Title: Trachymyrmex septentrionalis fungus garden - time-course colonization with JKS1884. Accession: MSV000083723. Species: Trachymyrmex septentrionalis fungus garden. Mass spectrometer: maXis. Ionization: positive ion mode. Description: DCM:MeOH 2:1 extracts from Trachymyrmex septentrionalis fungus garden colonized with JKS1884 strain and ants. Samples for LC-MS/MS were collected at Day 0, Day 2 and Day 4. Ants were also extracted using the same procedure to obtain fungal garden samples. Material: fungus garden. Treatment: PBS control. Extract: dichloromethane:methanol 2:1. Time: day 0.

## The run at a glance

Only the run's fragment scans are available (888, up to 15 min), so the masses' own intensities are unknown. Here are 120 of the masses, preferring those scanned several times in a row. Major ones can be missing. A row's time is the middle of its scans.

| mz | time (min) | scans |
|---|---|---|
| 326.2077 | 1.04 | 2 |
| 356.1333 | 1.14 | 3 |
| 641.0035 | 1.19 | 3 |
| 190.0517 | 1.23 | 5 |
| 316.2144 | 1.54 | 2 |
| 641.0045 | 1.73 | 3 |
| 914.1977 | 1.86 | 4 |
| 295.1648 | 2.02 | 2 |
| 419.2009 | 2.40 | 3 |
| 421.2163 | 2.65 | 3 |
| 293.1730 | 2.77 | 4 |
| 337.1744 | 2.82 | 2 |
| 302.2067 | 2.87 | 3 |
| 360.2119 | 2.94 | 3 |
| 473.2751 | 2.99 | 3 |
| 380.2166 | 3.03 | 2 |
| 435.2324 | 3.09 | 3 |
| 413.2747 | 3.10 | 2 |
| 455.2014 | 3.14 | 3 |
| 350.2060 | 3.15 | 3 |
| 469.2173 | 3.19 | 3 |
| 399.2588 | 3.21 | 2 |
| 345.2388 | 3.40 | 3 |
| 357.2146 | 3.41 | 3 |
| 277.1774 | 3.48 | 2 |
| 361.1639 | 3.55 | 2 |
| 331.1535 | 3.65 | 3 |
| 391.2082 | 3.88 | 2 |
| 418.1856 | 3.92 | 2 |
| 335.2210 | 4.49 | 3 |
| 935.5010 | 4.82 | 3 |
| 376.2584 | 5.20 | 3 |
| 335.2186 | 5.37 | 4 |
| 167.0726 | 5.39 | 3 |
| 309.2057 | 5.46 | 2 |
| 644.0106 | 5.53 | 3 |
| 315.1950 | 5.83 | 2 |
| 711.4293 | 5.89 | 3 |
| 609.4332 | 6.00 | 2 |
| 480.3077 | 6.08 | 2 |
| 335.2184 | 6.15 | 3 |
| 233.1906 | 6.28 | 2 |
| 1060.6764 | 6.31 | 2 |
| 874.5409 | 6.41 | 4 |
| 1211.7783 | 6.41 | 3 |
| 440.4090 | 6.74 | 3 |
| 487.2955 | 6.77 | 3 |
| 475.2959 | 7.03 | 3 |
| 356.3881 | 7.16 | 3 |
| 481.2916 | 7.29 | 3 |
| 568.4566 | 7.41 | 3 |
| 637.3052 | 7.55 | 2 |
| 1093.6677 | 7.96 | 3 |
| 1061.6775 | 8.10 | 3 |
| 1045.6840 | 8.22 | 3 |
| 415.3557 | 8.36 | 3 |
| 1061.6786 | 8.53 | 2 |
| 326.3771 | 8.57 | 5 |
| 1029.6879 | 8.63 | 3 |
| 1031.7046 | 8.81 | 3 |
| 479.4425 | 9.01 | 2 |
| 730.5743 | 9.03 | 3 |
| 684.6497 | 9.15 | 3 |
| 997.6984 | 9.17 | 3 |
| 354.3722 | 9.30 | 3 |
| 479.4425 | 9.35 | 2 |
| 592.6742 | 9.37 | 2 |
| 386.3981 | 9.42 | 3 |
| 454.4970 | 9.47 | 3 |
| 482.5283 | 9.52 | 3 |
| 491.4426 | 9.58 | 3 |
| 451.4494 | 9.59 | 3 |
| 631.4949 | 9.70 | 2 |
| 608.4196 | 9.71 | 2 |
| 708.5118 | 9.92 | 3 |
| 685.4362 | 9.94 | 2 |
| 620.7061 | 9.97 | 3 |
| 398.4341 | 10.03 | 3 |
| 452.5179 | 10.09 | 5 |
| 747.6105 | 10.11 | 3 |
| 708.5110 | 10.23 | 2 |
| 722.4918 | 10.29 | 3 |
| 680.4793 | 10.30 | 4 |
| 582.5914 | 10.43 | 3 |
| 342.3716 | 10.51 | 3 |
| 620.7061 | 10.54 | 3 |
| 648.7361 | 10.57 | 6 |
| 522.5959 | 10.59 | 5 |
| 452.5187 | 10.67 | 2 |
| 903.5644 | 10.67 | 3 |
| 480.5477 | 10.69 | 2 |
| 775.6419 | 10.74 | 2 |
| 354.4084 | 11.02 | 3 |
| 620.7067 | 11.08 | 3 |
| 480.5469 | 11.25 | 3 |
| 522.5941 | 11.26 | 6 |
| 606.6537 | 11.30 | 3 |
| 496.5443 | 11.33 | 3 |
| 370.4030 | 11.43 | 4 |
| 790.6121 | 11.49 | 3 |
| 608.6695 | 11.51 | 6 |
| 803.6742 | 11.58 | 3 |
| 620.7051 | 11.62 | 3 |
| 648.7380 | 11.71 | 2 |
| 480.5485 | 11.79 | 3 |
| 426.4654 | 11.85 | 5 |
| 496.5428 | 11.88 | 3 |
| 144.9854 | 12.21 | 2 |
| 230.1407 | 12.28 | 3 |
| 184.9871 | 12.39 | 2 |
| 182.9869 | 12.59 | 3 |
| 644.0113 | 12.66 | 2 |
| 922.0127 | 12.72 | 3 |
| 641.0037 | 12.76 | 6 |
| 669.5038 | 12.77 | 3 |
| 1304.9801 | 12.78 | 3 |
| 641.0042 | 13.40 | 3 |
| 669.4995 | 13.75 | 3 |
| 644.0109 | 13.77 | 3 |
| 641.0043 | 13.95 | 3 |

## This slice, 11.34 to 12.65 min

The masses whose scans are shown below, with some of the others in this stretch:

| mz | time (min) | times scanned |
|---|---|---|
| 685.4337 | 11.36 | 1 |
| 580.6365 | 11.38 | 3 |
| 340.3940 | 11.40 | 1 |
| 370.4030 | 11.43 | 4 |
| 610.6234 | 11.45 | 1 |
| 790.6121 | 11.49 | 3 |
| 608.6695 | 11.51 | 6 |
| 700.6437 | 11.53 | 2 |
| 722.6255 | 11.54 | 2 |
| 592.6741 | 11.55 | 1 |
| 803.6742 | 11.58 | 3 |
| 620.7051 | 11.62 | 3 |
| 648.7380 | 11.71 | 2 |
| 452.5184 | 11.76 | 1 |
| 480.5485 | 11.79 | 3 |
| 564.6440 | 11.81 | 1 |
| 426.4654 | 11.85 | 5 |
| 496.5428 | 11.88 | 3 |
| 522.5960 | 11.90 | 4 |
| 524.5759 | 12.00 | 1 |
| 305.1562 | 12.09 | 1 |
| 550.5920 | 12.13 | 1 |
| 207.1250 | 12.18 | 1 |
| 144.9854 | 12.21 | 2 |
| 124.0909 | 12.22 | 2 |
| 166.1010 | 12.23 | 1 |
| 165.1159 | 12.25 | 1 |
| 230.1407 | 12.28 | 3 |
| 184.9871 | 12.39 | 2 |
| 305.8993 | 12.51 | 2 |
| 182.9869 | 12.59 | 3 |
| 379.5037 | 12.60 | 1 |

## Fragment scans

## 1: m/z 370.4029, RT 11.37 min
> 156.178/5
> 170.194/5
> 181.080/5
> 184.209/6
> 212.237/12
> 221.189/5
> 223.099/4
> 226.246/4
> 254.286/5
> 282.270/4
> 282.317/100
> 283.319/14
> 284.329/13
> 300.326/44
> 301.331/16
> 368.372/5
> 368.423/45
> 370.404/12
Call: Ion formula probably C24H52NO+. A better scan would help confirm this. Estimated probability 0.85.
Peak assignments:
  254.286 = C17H36N+
  282.317 = C19H40N+
  300.326 = C19H42NO+
  370.404 = C24H52NO+ precursor

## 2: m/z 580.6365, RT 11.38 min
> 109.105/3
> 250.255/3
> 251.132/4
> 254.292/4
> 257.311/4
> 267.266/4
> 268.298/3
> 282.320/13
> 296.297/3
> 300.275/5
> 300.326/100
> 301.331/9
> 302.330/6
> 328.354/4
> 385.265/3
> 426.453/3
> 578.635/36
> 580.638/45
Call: Ion formula probably C39H82NO+. A better scan would help confirm this.

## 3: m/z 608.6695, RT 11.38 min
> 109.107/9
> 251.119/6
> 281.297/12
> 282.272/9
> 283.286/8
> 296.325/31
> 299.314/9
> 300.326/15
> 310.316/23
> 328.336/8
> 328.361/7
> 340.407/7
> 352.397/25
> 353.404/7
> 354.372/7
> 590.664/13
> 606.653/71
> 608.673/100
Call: Ion formula C41H86NO+; adduct and structure open. A better scan would help confirm this.

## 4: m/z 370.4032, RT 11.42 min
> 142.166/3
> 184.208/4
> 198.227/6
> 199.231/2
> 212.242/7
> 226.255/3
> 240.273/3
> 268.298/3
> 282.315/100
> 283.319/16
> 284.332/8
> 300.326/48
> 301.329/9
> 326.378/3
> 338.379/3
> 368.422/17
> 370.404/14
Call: Ion formula probably C24H52NO+. A better scan would help confirm this.

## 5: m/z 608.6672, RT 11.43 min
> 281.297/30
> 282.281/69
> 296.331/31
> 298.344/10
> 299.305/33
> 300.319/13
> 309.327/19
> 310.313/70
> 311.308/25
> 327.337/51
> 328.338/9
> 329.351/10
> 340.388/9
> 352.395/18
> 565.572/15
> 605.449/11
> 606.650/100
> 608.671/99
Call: Ion formula C41H86NO+; adduct and structure open.

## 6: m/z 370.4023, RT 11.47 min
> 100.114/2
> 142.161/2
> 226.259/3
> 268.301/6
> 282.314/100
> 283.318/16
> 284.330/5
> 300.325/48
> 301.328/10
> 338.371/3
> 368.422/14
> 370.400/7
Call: Ion formula probably C24H52NO+. A better scan would help confirm this.

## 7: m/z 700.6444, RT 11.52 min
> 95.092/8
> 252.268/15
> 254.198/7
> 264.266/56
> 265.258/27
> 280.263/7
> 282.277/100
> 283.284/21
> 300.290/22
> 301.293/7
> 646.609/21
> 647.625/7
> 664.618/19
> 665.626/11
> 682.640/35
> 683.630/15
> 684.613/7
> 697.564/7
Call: Ion formula probably C42H86NO6+.

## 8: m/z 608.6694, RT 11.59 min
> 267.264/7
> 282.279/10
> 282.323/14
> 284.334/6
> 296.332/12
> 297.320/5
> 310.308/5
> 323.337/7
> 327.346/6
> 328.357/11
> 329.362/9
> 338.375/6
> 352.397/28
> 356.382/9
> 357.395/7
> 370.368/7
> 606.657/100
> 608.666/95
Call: Formula candidates: C41H86NO+, score 0.52. Under C41H86NO+: fragments: 352.397 C24H50N+, 328.357 C21H46NO+, 296.332 C20H42N+, 284.334 C19H42N+.

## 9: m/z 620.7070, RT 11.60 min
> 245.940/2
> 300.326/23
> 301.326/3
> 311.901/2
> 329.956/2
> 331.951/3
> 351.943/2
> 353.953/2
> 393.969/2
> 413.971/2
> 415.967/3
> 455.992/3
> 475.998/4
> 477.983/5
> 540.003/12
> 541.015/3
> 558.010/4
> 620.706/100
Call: Reads as inorganic or metal-containing ion. A better scan would help confirm this. Estimated probability 0.76.

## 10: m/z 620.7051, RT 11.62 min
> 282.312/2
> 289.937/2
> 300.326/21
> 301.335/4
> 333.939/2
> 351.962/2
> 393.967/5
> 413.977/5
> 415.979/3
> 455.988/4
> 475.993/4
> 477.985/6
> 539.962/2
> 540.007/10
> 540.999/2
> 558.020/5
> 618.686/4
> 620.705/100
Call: Reads as inorganic or metal-containing ion. A better scan would help confirm this. Estimated probability 0.78.

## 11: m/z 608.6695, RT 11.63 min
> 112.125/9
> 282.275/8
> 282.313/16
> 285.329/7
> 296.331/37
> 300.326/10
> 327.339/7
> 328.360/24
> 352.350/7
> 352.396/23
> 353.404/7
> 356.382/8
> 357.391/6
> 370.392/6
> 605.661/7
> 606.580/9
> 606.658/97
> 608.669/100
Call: Ion formula probably C41H86NO+.

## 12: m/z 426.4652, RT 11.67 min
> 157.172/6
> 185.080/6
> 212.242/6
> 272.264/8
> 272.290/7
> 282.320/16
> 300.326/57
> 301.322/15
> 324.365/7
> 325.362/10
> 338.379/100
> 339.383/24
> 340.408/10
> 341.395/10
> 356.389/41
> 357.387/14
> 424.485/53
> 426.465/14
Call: Ion formula probably C28H60NO+. A better scan would help confirm this. Estimated probability 0.82.
Peak assignments:
  300.326 = C19H42NO+
  324.365 = C22H46N+
  338.379 = C23H48N+
  356.389 = C23H50NO+
  426.465 = C28H60NO+ precursor

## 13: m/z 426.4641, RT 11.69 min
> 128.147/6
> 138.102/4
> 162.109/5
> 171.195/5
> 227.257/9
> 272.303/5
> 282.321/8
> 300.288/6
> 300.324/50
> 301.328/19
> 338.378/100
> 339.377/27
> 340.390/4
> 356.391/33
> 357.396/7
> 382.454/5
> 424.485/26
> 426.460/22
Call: Ion formula probably C28H60NO+. A better scan would help confirm this.

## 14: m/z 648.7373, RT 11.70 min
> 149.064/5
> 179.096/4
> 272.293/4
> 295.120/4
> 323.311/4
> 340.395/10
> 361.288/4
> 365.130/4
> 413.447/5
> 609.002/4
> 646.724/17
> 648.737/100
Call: Ion formula probably C45H94N+.

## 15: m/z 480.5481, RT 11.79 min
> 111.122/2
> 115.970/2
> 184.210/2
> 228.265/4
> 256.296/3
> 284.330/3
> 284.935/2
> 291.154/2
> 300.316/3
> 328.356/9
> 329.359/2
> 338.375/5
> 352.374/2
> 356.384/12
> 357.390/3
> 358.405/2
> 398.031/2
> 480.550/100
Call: Ion formula probably C33H70N+. A better scan would help confirm this.

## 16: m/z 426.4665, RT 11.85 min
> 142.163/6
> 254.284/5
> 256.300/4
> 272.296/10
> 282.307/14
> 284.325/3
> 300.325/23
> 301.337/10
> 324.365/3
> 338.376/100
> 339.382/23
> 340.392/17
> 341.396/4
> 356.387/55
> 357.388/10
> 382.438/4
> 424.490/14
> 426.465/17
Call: Ion formula probably C28H60NO+. A better scan would help confirm this.

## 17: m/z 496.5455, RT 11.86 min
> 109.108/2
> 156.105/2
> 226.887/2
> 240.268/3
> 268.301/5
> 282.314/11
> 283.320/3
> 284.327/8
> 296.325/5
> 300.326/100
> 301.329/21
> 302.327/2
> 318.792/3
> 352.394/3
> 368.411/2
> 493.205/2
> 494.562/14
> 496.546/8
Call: Ion formula C33H70NO+; adduct and structure open. A better scan would help confirm this. Estimated probability 0.92.
Peak assignments:
  268.301 = C18H38N+
  300.326 = C19H42NO+
  496.546 = C33H70NO+ precursor

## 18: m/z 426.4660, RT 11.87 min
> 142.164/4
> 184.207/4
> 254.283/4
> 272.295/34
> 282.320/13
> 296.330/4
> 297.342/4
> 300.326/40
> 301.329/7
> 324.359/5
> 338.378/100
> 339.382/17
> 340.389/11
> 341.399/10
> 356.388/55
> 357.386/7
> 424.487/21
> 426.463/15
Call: Ion formula probably C28H60NO+. A better scan would help confirm this. Estimated probability 0.82.
Peak assignments:
  272.295 = C17H38NO+
  300.326 = C19H42NO+
  338.378 = C23H48N+

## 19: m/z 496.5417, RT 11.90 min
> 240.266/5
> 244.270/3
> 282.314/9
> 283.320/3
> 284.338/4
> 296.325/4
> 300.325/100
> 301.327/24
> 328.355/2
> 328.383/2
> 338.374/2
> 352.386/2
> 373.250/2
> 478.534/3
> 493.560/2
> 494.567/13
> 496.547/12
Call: Ion formula C33H70NO+; adduct and structure open. A better scan would help confirm this.

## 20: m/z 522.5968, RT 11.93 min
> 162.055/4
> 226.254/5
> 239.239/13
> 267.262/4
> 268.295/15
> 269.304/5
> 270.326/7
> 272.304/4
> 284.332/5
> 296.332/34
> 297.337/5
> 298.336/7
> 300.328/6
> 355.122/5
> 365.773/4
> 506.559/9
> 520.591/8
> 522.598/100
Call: Ion formula probably C36H76N+.

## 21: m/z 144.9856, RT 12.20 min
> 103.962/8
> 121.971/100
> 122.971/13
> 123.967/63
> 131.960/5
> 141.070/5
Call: Reads as inorganic or metal-containing ion. A better scan would help confirm this. Estimated probability 0.76.

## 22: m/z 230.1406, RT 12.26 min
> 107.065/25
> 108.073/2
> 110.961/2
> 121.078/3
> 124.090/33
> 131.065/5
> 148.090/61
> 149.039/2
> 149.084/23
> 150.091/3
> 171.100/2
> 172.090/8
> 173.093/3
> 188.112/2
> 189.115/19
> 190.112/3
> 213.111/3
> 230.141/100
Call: Ion formula C12H16N5+; adduct and structure open. A better scan would help confirm this.

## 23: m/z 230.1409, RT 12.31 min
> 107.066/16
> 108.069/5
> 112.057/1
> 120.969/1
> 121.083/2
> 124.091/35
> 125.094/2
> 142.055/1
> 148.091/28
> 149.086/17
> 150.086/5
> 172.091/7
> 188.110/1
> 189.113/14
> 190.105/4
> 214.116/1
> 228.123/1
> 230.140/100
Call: Ion formula probably C12H16N5+. A better scan would help confirm this.

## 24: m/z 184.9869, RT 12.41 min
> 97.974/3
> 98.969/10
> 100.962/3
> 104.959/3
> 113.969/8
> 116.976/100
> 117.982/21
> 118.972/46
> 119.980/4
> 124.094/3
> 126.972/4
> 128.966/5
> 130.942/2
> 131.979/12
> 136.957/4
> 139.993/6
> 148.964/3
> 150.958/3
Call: Reads as inorganic or metal-containing ion. Estimated probability 0.80.

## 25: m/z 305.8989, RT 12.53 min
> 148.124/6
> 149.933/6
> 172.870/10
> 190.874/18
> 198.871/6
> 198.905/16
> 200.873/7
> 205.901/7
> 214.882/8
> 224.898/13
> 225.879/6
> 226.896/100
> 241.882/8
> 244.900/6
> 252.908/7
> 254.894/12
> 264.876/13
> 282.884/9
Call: Reads as inorganic or metal-containing ion. A better scan would help confirm this. Estimated probability 0.78.

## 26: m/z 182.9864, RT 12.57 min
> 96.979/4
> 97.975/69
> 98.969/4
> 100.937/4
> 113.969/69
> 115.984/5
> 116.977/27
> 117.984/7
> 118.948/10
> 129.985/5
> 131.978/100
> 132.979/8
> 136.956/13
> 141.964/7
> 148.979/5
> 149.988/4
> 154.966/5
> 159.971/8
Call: Reads as inorganic or metal-containing ion. Estimated probability 0.80.

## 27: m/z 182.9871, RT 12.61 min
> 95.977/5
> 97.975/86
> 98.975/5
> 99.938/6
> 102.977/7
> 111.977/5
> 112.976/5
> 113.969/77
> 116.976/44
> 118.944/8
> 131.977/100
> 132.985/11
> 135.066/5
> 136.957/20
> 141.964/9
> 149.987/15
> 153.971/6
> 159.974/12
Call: Reads as inorganic or metal-containing ion. Estimated probability 0.80.

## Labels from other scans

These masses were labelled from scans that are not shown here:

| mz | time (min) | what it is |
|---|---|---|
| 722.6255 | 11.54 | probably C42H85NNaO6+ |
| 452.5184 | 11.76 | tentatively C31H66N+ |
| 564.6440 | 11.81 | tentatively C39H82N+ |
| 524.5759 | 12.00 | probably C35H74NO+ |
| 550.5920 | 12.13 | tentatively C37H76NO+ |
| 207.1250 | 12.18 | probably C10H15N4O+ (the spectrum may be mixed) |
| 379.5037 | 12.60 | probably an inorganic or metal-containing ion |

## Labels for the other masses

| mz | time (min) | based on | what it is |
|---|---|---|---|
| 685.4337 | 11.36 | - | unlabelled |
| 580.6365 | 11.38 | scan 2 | tentatively C39H82NO+ |
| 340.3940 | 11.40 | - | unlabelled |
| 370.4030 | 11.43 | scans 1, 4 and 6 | tentatively C24H52NO+ |
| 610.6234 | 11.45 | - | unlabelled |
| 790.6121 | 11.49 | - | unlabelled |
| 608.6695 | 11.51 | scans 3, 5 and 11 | probably C41H86NO+ |
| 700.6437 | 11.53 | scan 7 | tentatively C42H86NO6+ |
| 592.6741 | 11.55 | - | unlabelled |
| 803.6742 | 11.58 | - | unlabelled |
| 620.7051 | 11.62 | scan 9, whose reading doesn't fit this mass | unlabelled |
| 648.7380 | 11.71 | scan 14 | tentatively C45H94N+ |
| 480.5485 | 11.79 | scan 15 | tentatively C33H70N+ |
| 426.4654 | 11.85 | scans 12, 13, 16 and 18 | tentatively C28H60NO+ |
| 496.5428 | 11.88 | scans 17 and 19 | probably C33H70NO+ |
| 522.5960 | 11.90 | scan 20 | tentatively C36H76N+ |
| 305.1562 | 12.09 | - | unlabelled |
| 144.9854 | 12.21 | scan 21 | probably an inorganic or metal-containing ion |
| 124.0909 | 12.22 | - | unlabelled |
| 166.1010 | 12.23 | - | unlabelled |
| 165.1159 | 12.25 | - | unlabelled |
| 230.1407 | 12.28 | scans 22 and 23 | probably C12H16N5+ |
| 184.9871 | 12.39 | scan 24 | probably an inorganic or metal-containing ion |
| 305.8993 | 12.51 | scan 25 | probably an inorganic or metal-containing ion |
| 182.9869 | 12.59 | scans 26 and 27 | probably an inorganic or metal-containing ion |